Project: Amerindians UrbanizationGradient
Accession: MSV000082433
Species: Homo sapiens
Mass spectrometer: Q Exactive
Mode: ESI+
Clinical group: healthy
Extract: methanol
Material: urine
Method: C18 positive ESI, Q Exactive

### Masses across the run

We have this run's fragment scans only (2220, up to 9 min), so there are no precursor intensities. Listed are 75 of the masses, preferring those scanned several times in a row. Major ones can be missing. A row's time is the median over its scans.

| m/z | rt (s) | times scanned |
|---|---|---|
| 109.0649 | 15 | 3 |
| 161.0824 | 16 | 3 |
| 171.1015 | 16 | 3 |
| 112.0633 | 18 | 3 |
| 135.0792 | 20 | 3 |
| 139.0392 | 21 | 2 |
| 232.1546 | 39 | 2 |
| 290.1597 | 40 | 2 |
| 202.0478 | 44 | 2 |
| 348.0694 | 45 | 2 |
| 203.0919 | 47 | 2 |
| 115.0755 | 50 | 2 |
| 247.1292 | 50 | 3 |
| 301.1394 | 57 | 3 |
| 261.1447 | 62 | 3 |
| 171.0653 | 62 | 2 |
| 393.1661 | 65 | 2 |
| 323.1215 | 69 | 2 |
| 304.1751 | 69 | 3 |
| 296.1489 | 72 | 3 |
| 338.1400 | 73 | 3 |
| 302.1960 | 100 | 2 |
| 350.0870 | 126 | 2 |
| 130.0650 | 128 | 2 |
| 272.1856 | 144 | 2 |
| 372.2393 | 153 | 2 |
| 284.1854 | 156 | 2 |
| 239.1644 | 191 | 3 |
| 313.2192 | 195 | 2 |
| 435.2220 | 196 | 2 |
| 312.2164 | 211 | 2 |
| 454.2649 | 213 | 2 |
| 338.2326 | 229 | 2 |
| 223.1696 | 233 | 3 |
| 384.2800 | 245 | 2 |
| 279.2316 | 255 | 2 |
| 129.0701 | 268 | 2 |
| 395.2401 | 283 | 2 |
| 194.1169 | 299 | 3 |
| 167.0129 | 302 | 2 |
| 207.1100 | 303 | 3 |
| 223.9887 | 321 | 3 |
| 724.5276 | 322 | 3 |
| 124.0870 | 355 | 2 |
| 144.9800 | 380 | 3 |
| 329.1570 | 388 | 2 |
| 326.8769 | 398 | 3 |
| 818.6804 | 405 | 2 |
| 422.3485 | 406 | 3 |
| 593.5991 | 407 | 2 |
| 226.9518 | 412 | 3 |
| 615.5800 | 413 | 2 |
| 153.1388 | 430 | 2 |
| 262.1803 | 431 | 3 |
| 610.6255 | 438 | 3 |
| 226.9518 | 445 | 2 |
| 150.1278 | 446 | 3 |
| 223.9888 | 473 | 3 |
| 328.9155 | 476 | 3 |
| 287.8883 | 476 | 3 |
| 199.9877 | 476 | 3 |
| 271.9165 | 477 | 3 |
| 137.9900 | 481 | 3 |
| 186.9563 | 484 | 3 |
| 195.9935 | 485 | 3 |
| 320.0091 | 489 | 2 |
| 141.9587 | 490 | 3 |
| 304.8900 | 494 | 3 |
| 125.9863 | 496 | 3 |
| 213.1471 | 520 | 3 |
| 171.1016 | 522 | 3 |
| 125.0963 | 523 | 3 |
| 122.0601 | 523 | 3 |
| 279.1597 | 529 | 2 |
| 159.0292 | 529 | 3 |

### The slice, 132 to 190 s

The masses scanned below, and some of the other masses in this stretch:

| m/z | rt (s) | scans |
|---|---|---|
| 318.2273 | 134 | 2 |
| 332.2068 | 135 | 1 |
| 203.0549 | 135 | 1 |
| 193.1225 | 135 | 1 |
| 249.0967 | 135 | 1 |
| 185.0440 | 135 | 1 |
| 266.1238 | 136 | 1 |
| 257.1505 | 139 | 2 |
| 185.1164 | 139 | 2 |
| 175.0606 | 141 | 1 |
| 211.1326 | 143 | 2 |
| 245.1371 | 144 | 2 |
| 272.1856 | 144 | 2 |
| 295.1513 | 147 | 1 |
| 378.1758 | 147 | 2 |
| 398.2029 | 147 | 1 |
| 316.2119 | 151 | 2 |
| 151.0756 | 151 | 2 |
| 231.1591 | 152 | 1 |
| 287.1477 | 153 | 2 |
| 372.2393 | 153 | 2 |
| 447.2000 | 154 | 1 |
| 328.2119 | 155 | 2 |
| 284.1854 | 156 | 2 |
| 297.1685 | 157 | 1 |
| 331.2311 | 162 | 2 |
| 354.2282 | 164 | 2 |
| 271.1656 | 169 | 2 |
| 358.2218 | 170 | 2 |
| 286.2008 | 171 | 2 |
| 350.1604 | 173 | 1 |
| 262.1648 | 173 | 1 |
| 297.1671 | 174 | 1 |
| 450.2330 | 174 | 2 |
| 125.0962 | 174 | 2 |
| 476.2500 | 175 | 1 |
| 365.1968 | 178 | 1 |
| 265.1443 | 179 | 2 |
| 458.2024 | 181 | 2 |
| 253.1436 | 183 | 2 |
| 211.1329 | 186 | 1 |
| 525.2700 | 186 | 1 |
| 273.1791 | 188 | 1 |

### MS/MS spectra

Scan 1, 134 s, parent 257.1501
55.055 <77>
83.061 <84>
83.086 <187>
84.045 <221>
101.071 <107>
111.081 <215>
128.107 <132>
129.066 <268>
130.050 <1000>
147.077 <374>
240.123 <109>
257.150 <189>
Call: Likely formula C12H20N2O4 ([M+H]+, ion C12H21N2O4+). Class: Carboxylic acids and derivatives.
Candidates for C12H20N2O4 [M+H]+, with the chance of each: N(2)-[(2E)-3-methylhex-2-enoyl]-glutamine, CCCC(C)=CC(=O)NC(CCC(N)=O)C(=O)O: 0.17; 5-amino-2-(hept-2-enoylamino)-5-oxopentanoic acid, CCCCC=CC(=O)NC(CCC(N)=O)C(=O)O (in silico): 0.06; other: 0.77
Peaks: m/z 257.150 precursor; m/z 240.123 C12H18NO4+; m/z 147.077 C5H11N2O3+; m/z 130.050 C5H8NO3+; m/z 129.066 C5H9N2O2+; m/z 128.107 C7H14NO+; m/z 111.081 C7H11O+; m/z 101.071 C4H9N2O+; m/z 84.045 C4H6NO+; m/z 83.086 C6H11+; m/z 83.061 C4H7N2+; m/z 55.055 C4H7+

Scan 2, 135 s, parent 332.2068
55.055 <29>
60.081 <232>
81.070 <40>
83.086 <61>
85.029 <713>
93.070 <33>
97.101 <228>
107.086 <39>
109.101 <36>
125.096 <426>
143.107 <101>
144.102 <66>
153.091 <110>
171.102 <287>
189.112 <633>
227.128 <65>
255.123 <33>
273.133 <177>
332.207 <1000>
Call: [M+H]+ of CAR 9:1;O2, C16H29NO6 (rule-based lipid annotation).
Peaks: m/z 332.207 precursor; m/z 273.133 C13H21O6+; m/z 255.123 C13H19O5+; m/z 227.128 C12H19O4+; m/z 189.112 C9H17O4+; m/z 171.102 C9H15O3+; m/z 153.091 C9H13O2+; m/z 144.102 C7H14NO2+; m/z 143.107 C8H15O2+; m/z 125.096 C8H13O+; m/z 109.101 C8H13+; m/z 107.086 C8H11+; m/z 97.101 C7H13+; m/z 93.070 C7H9+; m/z 85.029 C4H5O2+; m/z 83.086 C6H11+; m/z 81.070 C6H9+; m/z 60.081 C3H10N+; m/z 55.055 C4H7+

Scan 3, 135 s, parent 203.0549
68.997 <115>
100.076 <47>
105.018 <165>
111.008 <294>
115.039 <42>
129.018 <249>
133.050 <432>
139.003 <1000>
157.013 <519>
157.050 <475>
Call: Ion formula C8H11O6+; adduct and structure open.
Peaks: m/z 157.050 C7H9O4+; m/z 157.013 C6H5O5+; m/z 133.050 C5H9O4+; m/z 129.018 C5H5O4+; m/z 115.039 C5H7O3+; m/z 111.008 C5H3O3+; m/z 105.018 C3H5O4+; m/z 68.997 C3HO2+

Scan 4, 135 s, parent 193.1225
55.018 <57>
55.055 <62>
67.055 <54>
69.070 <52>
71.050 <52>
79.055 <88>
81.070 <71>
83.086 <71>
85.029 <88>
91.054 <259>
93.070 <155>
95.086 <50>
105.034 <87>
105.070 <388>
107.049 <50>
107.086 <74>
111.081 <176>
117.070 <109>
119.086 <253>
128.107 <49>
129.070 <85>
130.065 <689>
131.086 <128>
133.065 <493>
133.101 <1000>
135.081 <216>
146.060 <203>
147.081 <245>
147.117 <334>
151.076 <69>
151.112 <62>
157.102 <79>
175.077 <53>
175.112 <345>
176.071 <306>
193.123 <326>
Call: Ion formula C12H17O2+; adduct and structure open.
Peaks: m/z 193.123 precursor; m/z 175.112 C12H15O+; m/z 157.102 C12H13+; m/z 151.112 C10H15O+; m/z 151.076 C9H11O2+; m/z 147.117 C11H15+; m/z 147.081 C10H11O+; m/z 135.081 C9H11O+; m/z 133.101 C10H13+; m/z 133.065 C9H9O+; m/z 131.086 C10H11+; m/z 129.070 C10H9+; m/z 119.086 C9H11+; m/z 117.070 C9H9+; m/z 111.081 C7H11O+; m/z 107.086 C8H11+; m/z 107.049 C7H7O+; m/z 105.070 C8H9+; m/z 105.034 C7H5O+; m/z 95.086 C7H11+; m/z 93.070 C7H9+; m/z 91.054 C7H7+; m/z 85.029 C4H5O2+; m/z 83.086 C6H11+; m/z 81.070 C6H9+; m/z 79.055 C6H7+; m/z 71.050 C4H7O+; m/z 69.070 C5H9+; m/z 67.055 C5H7+; m/z 55.055 C4H7+; m/z 55.018 C3H3O+

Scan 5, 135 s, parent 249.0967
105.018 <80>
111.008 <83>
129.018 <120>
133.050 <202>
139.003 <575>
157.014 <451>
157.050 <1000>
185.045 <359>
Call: Likely formula C10H16O7 ([M+H]+, ion C10H17O7+). Class: Carboxylic acids and derivatives.
Peaks: m/z 185.045 C8H9O5+; m/z 157.050 C7H9O4+; m/z 133.050 C5H9O4+; m/z 129.018 C5H5O4+; m/z 111.008 C5H3O3+; m/z 105.018 C3H5O4+

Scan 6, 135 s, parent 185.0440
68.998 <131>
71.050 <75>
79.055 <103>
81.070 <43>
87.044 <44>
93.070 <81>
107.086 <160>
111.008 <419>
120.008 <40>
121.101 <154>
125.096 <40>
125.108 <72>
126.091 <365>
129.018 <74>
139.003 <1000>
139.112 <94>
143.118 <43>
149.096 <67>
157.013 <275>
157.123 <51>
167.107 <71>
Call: Likely formula C8H8O5 ([M+H]+, ion C8H9O5+).
Peaks: m/z 157.013 C6H5O5+; m/z 129.018 C5H5O4+; m/z 111.008 C5H3O3+; m/z 87.044 C4H7O2+; m/z 79.055 C6H7+; m/z 71.050 C4H7O+; m/z 68.998 C3HO2+

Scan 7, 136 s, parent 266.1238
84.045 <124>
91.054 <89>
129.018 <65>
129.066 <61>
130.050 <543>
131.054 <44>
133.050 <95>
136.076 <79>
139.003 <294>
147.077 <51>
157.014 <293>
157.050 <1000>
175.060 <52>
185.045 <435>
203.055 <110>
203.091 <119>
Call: Comes out with scan 5, and together they fit one molecule, C10H16O7, as [M+H]+ there and [M+NH4]+ here. That would make the ion C10H20NO7+.
Peaks: m/z 203.091 C9H15O5+; m/z 203.055 C8H11O6+; m/z 185.045 C8H9O5+; m/z 175.060 C7H11O5+; m/z 157.050 C7H9O4+; m/z 133.050 C5H9O4+; m/z 129.018 C5H5O4+; m/z 91.054 C7H7+

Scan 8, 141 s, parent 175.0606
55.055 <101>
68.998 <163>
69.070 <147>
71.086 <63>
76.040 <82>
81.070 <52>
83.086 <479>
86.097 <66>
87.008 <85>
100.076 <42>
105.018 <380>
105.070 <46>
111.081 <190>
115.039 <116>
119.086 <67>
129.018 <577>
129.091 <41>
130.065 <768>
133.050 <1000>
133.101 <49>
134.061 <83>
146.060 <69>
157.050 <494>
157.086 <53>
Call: Likely formula C7H10O5 ([M+H]+, ion C7H11O5+).
Peaks: m/z 157.050 C7H9O4+; m/z 133.050 C5H9O4+; m/z 129.018 C5H5O4+; m/z 115.039 C5H7O3+; m/z 105.018 C3H5O4+; m/z 87.008 C3H3O3+; m/z 69.070 C5H9+; m/z 68.998 C3HO2+; m/z 55.055 C4H7+

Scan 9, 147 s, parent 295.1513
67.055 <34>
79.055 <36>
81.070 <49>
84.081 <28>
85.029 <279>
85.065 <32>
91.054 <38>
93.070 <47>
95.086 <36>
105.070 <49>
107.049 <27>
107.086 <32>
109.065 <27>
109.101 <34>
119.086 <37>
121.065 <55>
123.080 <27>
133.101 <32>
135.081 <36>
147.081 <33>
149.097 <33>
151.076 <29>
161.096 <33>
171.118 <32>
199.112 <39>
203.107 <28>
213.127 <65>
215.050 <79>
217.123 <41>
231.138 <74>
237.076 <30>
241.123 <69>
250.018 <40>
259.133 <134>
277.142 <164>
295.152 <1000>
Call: Ion formula C14H24NaO5+; adduct and structure open. This ion alone may not settle the call.
Peaks: m/z 295.152 precursor; m/z 277.142 C14H22NaO4+; m/z 217.123 C14H17O2+; m/z 203.107 C13H15O2+; m/z 199.112 C14H15O+; m/z 171.118 C13H15+; m/z 161.096 C11H13O+; m/z 151.076 C9H11O2+; m/z 149.097 C10H13O+; m/z 147.081 C10H11O+; m/z 135.081 C9H11O+; m/z 133.101 C10H13+; m/z 123.080 C8H11O+; m/z 121.065 C8H9O+; m/z 119.086 C9H11+; m/z 109.101 C8H13+; m/z 109.065 C7H9O+; m/z 107.086 C8H11+; m/z 107.049 C7H7O+; m/z 105.070 C8H9+; m/z 95.086 C7H11+; m/z 93.070 C7H9+; m/z 91.054 C7H7+; m/z 85.065 C5H9O+; m/z 85.029 C4H5O2+; m/z 81.070 C6H9+; m/z 79.055 C6H7+; m/z 67.055 C5H7+

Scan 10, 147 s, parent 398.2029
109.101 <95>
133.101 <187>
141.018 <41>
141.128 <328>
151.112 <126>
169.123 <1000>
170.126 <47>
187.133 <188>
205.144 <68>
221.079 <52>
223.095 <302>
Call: Likely formula C16H28O10 ([M+NH4]+, ion C16H32NO10+).
Peaks: m/z 205.144 C10H21O4+; m/z 187.133 C10H19O3+; m/z 169.123 C10H17O2+; m/z 151.112 C10H15O+; m/z 141.128 C9H17O+; m/z 141.018 C6H5O4+; m/z 133.101 C10H13+; m/z 109.101 C8H13+

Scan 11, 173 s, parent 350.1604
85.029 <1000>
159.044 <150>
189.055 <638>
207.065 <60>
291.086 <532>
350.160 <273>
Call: Ion formula C18H24NO6+; adduct and structure open.
Peaks: m/z 350.160 precursor; m/z 291.086 C15H15O6+; m/z 207.065 C11H11O4+; m/z 189.055 C11H9O3+; m/z 159.044 C10H7O2+; m/z 85.029 C4H5O2+

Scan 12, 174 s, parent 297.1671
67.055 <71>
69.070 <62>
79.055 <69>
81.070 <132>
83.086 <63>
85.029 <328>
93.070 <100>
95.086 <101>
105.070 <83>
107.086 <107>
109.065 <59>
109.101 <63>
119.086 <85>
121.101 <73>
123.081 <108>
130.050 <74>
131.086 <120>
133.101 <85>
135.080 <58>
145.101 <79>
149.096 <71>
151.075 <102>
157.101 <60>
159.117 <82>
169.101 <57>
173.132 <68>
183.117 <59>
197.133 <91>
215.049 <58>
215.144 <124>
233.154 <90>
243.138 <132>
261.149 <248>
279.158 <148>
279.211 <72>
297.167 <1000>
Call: Likely formula C14H26O5 ([M+Na]+, ion C14H26NaO5+). This ion alone may not settle the call.
Peaks: m/z 297.167 precursor; m/z 279.158 C14H24NaO4+; m/z 173.132 C13H17+; m/z 169.101 C13H13+; m/z 159.117 C12H15+; m/z 157.101 C12H13+; m/z 151.075 C9H11O2+; m/z 149.096 C10H13O+; m/z 145.101 C11H13+; m/z 135.080 C9H11O+; m/z 133.101 C10H13+; m/z 131.086 C10H11+; m/z 123.081 C8H11O+; m/z 121.101 C9H13+; m/z 119.086 C9H11+; m/z 109.101 C8H13+; m/z 109.065 C7H9O+; m/z 107.086 C8H11+; m/z 105.070 C8H9+; m/z 95.086 C7H11+; m/z 93.070 C7H9+; m/z 85.029 C4H5O2+; m/z 83.086 C6H11+; m/z 81.070 C6H9+; m/z 79.055 C6H7+; m/z 69.070 C5H9+; m/z 67.055 C5H7+

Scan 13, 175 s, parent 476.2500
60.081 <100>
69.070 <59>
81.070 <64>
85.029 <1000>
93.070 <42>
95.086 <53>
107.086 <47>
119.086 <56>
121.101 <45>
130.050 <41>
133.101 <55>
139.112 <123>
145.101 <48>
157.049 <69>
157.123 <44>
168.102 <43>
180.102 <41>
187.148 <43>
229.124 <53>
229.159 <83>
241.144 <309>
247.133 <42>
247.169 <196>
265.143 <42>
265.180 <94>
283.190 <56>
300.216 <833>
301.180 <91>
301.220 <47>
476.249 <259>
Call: Precursor loses C6H8O6 to 300.216. Formula candidates: C22H38NO10+ 0.82. Assuming C22H38NO10+: assigned ions: 301.180 C19H25O3+, 300.216 C16H30NO4+, 283.190 C16H27O4+, 265.180 C16H25O3+, 265.143 C15H21O4+, 247.169 C16H23O2+, 247.133 C15H19O3+, 241.144 C13H21O4+, 229.159 C16H21O+, 229.124 C15H17O2+, 187.148 C14H19+, 180.102 C10H14NO2+, 168.102 C9H14NO2+, 157.123 C9H17O2+, 157.049 C7H9O4+, 145.101 C11H13+, 139.112 C9H15O+, 133.101 C10H13+, 121.101 C9H13+, 119.086 C9H11+, 107.086 C8H11+, 95.086 C7H11+, 93.070 C7H9+, 85.029 C4H5O2+, 81.070 C6H9+, 69.070 C5H9+. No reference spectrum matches.

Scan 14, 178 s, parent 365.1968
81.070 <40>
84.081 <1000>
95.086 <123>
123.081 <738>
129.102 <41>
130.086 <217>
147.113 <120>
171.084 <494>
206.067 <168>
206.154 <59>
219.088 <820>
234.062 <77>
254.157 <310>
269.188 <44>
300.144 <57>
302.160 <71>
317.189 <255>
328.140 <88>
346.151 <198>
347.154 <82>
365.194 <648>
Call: Small ions: 147.113 C6H15N2O2+, 95.086 C7H11+, 84.081 C5H10N+. Formula candidates: C21H25N4O2+ 0.13. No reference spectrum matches.

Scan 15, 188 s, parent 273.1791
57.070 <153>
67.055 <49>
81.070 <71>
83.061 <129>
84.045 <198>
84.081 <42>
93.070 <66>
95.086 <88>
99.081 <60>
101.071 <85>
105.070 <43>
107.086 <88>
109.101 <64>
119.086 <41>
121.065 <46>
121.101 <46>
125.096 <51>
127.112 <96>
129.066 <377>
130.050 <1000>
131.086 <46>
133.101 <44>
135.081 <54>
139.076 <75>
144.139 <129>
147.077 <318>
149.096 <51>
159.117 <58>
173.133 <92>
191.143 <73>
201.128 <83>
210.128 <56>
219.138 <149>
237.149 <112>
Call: Small ions: 147.077 C5H11N2O3+, 144.139 C8H18NO+, 129.066 C5H9N2O2+, 109.101 C8H13+, 107.086 C8H11+, 101.071 C4H9N2O+, 99.081 C6H11O+, 95.086 C7H11+, 93.070 C7H9+, 57.070 C4H9+. No confident formula. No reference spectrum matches.

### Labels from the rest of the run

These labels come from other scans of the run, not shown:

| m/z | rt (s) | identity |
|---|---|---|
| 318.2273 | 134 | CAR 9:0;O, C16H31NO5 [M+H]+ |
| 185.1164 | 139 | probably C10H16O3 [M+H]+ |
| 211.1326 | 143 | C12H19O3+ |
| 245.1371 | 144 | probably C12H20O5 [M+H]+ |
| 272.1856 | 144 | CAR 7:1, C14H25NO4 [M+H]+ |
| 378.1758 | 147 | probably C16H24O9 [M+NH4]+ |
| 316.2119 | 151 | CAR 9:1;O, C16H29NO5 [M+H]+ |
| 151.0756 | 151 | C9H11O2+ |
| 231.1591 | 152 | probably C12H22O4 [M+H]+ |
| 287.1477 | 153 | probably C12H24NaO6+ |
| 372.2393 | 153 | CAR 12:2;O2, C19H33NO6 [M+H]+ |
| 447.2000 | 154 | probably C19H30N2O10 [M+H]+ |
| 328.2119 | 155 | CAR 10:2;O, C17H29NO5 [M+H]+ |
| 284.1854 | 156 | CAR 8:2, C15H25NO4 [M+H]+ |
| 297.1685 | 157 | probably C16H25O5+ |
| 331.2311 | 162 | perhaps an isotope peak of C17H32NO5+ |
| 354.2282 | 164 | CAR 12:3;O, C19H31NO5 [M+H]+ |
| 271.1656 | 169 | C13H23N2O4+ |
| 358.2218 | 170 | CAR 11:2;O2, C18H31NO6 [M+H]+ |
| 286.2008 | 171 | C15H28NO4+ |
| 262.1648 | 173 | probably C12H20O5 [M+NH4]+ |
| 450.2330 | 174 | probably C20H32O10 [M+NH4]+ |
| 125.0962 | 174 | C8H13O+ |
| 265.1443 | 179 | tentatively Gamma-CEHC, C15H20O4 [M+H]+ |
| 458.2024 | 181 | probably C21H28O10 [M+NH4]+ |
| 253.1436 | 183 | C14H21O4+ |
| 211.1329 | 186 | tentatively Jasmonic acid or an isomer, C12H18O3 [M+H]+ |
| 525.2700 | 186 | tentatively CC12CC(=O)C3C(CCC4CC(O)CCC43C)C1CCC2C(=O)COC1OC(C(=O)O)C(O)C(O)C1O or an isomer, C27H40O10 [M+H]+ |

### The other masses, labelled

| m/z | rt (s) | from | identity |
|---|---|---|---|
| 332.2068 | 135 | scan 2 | CAR 9:1;O2, C16H29NO6 [M+H]+ |
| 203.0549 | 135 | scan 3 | C8H11O6+ |
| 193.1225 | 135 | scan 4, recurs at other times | C12H17O2+ (perhaps background, or a peak's tail) |
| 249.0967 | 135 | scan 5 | probably C10H16O7 [M+H]+ |
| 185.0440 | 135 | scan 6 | probably C8H8O5 [M+H]+ |
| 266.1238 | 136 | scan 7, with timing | probably [M+NH4]+ of the molecule that gives 249.0967 (C10H16O7) |
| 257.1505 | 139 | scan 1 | probably C12H20N2O4 [M+H]+ |
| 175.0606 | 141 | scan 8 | probably C7H10O5 [M+H]+ |
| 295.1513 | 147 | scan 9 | probably C14H24NaO5+ |
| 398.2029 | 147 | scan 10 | probably C16H28O10 [M+NH4]+ |
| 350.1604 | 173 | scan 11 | C18H24NO6+ |
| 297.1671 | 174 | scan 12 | probably C14H26O5 [M+Na]+ |
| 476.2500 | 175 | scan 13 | unlabelled |
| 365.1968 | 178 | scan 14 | unlabelled |
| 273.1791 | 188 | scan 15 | unlabelled |

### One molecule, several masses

- At 135 s, 2 masses probably come from one molecule, C10H16O7: 249.0967 [M+H]+ and 266.1238 [M+NH4]+.